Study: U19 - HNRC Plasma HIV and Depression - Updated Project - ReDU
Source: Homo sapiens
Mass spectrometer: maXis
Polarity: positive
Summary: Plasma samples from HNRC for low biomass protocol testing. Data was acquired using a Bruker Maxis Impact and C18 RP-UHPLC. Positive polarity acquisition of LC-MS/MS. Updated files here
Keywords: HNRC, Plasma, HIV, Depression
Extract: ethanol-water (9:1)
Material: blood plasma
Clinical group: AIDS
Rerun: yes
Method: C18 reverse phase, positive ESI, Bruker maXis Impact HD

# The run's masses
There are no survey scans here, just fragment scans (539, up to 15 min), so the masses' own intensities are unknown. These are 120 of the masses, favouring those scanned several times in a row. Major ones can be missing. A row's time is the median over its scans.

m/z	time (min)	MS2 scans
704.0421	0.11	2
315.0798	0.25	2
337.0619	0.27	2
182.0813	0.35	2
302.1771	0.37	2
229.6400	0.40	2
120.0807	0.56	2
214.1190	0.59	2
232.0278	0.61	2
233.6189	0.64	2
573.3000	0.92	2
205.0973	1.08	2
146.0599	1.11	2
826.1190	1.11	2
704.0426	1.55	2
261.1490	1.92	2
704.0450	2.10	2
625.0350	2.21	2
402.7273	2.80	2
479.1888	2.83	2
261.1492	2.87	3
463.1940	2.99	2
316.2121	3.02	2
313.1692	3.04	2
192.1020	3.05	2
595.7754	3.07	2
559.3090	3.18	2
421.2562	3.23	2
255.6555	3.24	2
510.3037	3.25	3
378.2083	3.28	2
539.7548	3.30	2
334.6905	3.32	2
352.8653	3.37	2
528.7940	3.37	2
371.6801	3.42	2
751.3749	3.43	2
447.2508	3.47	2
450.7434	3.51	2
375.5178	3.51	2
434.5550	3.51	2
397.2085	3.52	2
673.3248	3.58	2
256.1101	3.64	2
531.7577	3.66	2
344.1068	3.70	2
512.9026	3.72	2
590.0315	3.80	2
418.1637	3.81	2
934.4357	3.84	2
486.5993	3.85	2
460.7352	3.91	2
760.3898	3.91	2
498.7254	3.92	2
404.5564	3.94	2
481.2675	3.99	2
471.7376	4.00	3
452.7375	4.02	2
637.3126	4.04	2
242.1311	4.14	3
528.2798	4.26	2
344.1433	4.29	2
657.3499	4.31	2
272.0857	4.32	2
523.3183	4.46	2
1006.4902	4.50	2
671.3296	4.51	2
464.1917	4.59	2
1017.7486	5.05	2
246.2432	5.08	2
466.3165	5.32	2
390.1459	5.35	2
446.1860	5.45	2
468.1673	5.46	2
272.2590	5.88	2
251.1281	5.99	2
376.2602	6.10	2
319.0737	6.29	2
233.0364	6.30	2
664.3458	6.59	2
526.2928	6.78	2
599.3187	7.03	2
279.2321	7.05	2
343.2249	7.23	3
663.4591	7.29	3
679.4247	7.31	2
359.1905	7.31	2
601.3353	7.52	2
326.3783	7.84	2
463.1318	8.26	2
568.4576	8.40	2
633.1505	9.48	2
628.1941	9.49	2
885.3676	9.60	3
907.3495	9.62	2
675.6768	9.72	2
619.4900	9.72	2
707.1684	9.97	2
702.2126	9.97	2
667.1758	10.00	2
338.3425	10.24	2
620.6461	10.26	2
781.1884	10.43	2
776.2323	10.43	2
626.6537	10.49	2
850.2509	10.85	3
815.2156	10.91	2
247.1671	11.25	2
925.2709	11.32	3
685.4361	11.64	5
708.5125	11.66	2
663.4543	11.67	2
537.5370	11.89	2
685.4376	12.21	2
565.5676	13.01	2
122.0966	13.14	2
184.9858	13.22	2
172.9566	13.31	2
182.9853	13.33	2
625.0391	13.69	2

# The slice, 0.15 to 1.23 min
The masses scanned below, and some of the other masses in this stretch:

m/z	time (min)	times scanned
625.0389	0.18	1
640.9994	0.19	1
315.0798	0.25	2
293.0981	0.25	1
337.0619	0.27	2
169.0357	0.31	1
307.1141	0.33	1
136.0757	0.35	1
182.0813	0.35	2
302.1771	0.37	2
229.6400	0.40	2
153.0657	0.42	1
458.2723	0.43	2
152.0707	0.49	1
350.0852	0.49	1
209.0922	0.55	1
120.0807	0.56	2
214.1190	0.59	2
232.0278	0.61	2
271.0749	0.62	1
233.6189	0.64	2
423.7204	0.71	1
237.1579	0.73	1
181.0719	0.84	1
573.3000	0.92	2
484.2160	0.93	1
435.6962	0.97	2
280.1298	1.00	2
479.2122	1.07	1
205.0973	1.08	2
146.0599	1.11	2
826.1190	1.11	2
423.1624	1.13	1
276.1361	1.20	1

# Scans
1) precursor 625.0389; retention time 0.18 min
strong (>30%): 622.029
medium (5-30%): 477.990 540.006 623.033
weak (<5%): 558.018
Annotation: Reads as inorganic or metal-containing ion. A better scan would help confirm this.

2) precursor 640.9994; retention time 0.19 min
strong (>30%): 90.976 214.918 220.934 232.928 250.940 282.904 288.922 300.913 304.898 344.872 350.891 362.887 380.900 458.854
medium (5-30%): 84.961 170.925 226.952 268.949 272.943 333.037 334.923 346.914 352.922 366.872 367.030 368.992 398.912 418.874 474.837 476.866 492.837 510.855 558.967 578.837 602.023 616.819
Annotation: Reads as inorganic or metal-containing ion.

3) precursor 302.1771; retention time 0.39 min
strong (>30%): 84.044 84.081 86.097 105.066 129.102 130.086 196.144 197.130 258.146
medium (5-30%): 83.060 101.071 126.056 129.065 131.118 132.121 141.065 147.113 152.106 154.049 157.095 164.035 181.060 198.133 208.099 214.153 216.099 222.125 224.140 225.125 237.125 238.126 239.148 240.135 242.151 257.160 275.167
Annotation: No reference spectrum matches. No formula scored well. Small ions: 130.086 C6H12NO2+, 126.056 C6H8NO2+, 101.071 C4H9N2O+, 86.097 C5H12N+, 84.081 C5H10N+, 84.044 C4H6NO+, 83.060 C4H7N2+.

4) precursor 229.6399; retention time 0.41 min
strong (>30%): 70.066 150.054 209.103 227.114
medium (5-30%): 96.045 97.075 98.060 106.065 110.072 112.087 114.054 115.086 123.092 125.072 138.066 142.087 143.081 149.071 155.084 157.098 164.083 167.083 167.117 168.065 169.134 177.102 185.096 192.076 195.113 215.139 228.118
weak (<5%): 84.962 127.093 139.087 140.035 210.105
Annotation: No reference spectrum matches. No formula scored well.

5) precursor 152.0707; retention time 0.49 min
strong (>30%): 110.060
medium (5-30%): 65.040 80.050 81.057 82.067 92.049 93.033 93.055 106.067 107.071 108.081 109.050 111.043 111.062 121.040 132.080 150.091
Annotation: [M+H]+ of C8H9NO2; best candidate, uncertain: Acetaminophen, CC(=O)Nc1ccc(O)cc1. This spectrum alone may not be enough to confirm it.
Peak assignments:
110.060: C6H8NO+ loss of C2H2O
108.081: C7H10N+ loss of CO2
93.033: C6H5O+ loss of C2H5NO
92.049: C6H6N+ loss of C2H4O2
80.050: C5H6N+ loss of C3H4O2
Chance of each structure for C8H9NO2 [M+H]+:
Acetaminophen, CC(=O)Nc1ccc(O)cc1: 0.51
other: 0.49

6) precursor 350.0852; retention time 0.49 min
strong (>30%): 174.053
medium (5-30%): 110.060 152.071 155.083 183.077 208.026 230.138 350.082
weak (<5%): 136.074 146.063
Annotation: [M+Na]+ of C14H17NO8; probably Acetaminophen glucuronide, CC(=O)Nc1ccc(OC2OC(C(=O)O)C(O)C(O)C2O)cc1 or a near isomer.
Peak assignments:
350.082: C14H17NNaO8+ (precursor)
183.077: C11H12NaO+ loss of C3H5NO7
174.053: C8H9NNaO2+ loss of C6H8O6
152.071: C8H10NO2+ loss of C6H7NaO6
110.060: C6H8NO+

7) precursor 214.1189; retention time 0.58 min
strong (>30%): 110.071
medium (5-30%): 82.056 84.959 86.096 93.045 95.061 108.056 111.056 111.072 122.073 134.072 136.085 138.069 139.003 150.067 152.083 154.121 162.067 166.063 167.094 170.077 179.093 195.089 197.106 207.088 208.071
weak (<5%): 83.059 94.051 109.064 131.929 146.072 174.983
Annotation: Ion formula probably C9H16N3O3+.
Peak assignments:
162.067: C8H8N3O+
152.083: C7H10N3O+ loss of C2H6O2
146.072: C8H8N3+
122.073: C8H10O+•
111.056: C5H7N2O+ loss of C4H9NO2
110.071: C5H8N3+ loss of C4H8O3
108.056: C5H6N3+ loss of C4H10O3
95.061: C5H7N2+ loss of C4H9NO3
93.045: C5H5N2+ loss of C4H11NO3
86.096: C5H12N+ loss of C4H4N2O3
Chance of each structure for C9H15N3O3 [M+H]+:
2-methoxyethyl (2S)-2-amino-3-(1H-imidazol-5-yl)propanoate, COCCOC(=O)C(N)Cc1cnc[nH]1: 0.13
CC(CO)NC(Cc1cnc[nH]1)C(=O)O: 0.07
NC(Cc1cnc[nH]1)C(=O)OCCCO (in silico): 0.07
other: 0.73

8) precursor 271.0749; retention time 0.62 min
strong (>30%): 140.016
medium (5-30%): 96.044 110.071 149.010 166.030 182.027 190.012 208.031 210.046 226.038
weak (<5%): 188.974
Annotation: [M+H]+ of C11H14N2O4S, probably 3-(Cystein-S-yl)paracetamol, CC(=O)Nc1ccc(O)c(SCC(N)C(=O)O)c1. Likely class: Carboxylic acids and derivatives.
Peak assignments:
208.031: C9H8N2O2S+•
182.027: C8H8NO2S+ (*Sc1cc(NC(C)=O)ccc1O)
140.016: C6H6NOS+ loss of C5H9NO3
96.044: C5H6NO+ loss of C6H9NO3S
Chance of each structure for C11H14N2O4S [M+H]+:
3-(Cystein-S-yl)paracetamol, CC(=O)Nc1ccc(O)c(SCC(N)C(=O)O)c1: 0.71
other: 0.29

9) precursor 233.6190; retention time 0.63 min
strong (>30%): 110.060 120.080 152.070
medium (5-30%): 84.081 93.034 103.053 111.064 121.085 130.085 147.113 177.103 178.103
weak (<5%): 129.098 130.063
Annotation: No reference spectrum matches. No formula scored well.

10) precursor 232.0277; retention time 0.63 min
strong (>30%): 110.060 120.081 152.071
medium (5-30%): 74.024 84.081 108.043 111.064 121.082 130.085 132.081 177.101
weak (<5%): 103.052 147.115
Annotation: [M+H]+ of C8H9NO5S; a weak lead is Paracetamol sulfate, CC(=O)Nc1ccc(OS(=O)(=O)O)cc1 or something close to it.
Peak assignments:
152.071: C8H10NO2+ loss of SO3
110.060: C6H8NO+ loss of C2H2O4S
108.043: C6H6NO+ loss of C2H4O4S
84.081: C5H10N+ loss of C3O5S
74.024: C2H4NO2+ loss of C6H6O3S
Chance of each structure for C8H9NO5S [M+H]+:
Paracetamol sulfate, CC(=O)Nc1ccc(OS(=O)(=O)O)cc1: 0.47
(3-acetamidophenyl) hydrogen sulfate, CC(=O)Nc1cccc(OS(=O)(=O)O)c1: 0.04
2-Hydroxyacetanilide sulfate, CC(=O)Nc1ccccc1OS(=O)(=O)O: 0.03
other: 0.46

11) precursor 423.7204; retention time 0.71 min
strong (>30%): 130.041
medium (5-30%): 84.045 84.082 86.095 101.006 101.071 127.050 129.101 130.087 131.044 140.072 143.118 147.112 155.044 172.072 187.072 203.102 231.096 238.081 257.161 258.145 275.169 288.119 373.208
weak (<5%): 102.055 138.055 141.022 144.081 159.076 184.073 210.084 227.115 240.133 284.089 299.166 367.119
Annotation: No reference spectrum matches. No formula scored well. Small ions: 147.112 C6H15N2O2+, 127.050 C5H7N2O2+, 101.071 C4H9N2O+, 84.045 C4H6NO+.

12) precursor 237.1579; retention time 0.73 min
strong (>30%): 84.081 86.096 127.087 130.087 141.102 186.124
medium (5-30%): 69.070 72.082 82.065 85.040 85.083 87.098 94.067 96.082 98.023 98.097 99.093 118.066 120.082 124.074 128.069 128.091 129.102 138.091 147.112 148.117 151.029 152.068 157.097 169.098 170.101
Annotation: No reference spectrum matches. No formula scored well. Small ions: 157.097 C7H13N2O2+, 147.112 C6H15N2O2+, 141.102 C7H13N2O+, 130.087 C6H12NO2+, 127.087 C6H11N2O+, 98.023 C4H4NO2+, 86.096 C5H12N+, 85.040 C3H5N2O+, 84.081 C5H10N+, 82.065 C5H8N+, 69.070 C5H9+.

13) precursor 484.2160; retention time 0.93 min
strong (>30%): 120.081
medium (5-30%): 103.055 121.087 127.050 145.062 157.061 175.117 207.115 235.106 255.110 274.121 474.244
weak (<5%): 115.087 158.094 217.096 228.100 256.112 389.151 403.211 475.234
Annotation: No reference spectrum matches. No formula scored well. Small ions: 157.061 C6H9N2O3+, 127.050 C5H7N2O2+, 120.081 C8H10N+.

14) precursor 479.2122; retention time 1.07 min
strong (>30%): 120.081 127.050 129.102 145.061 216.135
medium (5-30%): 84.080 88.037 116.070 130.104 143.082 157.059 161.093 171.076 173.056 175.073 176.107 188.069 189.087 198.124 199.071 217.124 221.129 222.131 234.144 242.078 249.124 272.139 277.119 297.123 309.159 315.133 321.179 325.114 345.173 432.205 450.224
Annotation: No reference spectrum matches. No formula scored well. Small ions: 173.056 C6H9N2O4+, 171.076 C7H11N2O3+, 145.061 C5H9N2O3+, 143.082 C6H11N2O2+, 127.050 C5H7N2O2+, 120.081 C8H10N+, 116.070 C5H10NO2+, 84.080 C5H10N+.

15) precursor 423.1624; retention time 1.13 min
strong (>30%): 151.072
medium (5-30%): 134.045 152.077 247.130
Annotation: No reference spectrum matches. No formula scored well. Mass differences fit C6H8O6 to 247.130.

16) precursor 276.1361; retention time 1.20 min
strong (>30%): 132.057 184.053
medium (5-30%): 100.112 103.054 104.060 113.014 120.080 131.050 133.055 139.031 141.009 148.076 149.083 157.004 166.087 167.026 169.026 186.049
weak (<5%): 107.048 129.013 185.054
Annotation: Reads as calcium adduct ion (CaC10H24N2O4+).

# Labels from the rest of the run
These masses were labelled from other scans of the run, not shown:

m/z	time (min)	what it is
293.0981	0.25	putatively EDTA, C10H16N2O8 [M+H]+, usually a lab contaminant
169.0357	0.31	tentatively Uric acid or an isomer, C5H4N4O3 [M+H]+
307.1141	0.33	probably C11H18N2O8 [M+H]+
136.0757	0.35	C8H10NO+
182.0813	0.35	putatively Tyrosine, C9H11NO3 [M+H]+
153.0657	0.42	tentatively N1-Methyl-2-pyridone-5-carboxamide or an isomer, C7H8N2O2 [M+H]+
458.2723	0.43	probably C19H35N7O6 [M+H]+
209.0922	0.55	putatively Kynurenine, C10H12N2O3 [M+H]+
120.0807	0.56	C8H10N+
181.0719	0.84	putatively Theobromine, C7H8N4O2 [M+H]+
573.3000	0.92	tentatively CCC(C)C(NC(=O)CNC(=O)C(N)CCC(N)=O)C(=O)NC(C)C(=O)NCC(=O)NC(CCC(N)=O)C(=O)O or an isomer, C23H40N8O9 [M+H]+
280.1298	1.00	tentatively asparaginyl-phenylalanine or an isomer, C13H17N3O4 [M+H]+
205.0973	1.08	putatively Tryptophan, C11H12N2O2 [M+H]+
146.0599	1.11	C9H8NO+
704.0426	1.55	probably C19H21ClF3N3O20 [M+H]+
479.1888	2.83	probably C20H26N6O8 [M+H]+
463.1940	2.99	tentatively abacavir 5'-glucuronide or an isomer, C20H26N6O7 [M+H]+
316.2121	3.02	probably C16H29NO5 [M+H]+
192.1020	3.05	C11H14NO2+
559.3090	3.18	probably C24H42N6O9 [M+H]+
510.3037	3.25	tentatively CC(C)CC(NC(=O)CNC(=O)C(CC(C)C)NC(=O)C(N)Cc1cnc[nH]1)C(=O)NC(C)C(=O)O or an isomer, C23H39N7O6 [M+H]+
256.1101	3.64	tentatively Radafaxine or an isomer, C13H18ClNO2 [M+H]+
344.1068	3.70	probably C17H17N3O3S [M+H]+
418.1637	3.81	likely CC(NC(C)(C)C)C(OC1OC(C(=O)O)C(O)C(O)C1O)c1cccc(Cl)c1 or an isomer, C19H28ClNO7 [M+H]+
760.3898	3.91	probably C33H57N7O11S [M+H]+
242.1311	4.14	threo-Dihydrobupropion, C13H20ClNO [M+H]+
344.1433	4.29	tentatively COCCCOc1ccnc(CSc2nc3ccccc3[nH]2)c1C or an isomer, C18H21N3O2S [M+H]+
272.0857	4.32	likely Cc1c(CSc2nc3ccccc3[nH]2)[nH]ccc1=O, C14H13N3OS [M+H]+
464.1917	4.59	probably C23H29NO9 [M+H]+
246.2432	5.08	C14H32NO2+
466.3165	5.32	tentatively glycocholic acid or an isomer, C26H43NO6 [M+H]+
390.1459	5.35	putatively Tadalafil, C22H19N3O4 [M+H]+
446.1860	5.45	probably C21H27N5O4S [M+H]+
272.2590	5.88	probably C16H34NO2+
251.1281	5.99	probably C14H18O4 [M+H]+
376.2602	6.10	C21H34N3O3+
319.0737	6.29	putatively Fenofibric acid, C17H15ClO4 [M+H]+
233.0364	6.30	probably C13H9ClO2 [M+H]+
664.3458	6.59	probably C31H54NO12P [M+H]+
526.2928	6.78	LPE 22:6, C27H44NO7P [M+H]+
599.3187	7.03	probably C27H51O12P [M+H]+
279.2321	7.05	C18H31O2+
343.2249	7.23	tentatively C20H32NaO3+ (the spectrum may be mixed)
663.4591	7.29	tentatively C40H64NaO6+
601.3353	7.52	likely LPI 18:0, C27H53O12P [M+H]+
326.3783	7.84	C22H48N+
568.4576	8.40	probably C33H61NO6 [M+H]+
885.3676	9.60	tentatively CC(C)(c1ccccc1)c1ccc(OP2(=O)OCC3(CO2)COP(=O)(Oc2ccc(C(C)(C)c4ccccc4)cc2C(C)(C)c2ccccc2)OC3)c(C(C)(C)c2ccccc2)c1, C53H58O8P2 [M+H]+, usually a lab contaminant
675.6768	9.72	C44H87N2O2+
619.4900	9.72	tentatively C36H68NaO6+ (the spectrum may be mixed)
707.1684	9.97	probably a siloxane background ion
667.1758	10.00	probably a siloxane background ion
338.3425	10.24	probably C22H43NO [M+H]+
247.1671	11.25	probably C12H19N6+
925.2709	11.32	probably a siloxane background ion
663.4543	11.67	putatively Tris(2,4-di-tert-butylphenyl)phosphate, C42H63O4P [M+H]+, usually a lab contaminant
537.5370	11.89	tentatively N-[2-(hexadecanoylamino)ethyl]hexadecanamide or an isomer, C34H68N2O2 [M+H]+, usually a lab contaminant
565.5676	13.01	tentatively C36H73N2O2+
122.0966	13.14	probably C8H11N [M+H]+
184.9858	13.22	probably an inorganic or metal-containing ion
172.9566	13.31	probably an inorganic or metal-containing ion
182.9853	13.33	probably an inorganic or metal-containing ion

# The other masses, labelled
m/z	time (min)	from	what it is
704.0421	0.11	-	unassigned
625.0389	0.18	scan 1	probably an inorganic or metal-containing ion
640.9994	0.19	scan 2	probably an inorganic or metal-containing ion
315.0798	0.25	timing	probably [M+Na]+ of the molecule that gives 293.0981 (putatively EDTA), usually a lab contaminant
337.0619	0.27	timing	probably [M+2Na-H]+ of the molecule that gives 293.0981 (putatively EDTA), usually a lab contaminant
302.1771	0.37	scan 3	unassigned
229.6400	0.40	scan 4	unassigned
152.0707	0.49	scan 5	tentatively Acetaminophen, C8H9NO2 [M+H]+
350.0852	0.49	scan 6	likely Acetaminophen glucuronide or an isomer, C14H17NO8 [M+Na]+
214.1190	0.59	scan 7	tentatively C9H16N3O3+
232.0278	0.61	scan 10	tentatively Paracetamol sulfate or an isomer, C8H9NO5S [M+H]+
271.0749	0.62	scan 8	likely 3-(Cystein-S-yl)paracetamol, C11H14N2O4S [M+H]+
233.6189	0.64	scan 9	unassigned
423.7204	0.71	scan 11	unassigned
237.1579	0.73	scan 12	unassigned
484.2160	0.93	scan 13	unassigned
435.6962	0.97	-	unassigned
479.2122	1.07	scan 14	unassigned
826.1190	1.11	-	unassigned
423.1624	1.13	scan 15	unassigned
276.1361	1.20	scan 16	probably a calcium adduct ion
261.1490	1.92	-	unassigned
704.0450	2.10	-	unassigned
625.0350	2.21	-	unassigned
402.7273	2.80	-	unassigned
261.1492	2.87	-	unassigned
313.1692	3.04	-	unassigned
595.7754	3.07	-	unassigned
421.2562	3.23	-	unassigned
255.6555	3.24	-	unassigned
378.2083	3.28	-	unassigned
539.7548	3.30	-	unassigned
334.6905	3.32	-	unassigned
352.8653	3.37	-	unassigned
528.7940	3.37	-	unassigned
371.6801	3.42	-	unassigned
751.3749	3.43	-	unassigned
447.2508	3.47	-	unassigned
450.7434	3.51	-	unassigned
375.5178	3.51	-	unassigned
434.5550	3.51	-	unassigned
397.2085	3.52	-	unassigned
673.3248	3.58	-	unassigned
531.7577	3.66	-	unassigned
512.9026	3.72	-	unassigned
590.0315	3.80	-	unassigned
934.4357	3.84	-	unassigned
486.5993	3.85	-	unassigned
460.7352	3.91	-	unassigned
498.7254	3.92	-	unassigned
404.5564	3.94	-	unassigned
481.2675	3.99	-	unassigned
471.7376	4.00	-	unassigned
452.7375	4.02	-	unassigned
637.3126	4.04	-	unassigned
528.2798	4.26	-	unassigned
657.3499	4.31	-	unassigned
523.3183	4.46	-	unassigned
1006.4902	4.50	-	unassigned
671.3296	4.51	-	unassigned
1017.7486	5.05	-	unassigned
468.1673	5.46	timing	probably [M+Na]+ of the molecule that gives 446.1860 (C21H27N5O4S)
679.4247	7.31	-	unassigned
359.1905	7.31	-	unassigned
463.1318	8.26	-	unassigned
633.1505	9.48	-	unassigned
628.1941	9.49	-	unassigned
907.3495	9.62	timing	probably [M+Na]+ of the molecule that gives 885.3676 (C53H58O8P2), usually a lab contaminant
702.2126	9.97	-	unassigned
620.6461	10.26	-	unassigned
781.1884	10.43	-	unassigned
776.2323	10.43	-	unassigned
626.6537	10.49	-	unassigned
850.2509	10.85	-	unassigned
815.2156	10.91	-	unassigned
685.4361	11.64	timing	probably [M+Na]+ of the molecule that gives 663.4543 (putatively Tris(2,4-di-tert-butylphenyl)phosphate), usually a lab contaminant
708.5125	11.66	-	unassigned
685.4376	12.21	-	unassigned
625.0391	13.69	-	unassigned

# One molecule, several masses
- At 0.25 min, 3 masses probably come from one molecule, putatively EDTA (C10H16N2O8), usually a lab contaminant: 293.0981 [M+H]+, 315.0798 [M+Na]+ and 337.0619 [M+2Na-H]+.
- At 5.45 min, 2 masses probably come from one molecule, C21H27N5O4S: 446.1860 [M+H]+ and 468.1673 [M+Na]+.
- At 9.60 min, 2 masses probably come from one molecule, tentatively CC(C)(c1ccccc1)c1ccc(OP2(=O)OCC3(CO2)COP(=O)(Oc2ccc(C(C)(C)c4ccccc4)cc2C(C)(C)c2ccccc2)OC3)c(C(C)(C)c2ccccc2)c1 (C53H58O8P2), usually a lab contaminant: 885.3676 [M+H]+ and 907.3495 [M+Na]+.
- At 11.67 min, 2 masses probably come from one molecule, putatively Tris(2,4-di-tert-butylphenyl)phosphate (C42H63O4P), usually a lab contaminant: 663.4543 [M+H]+ and 685.4361 [M+Na]+.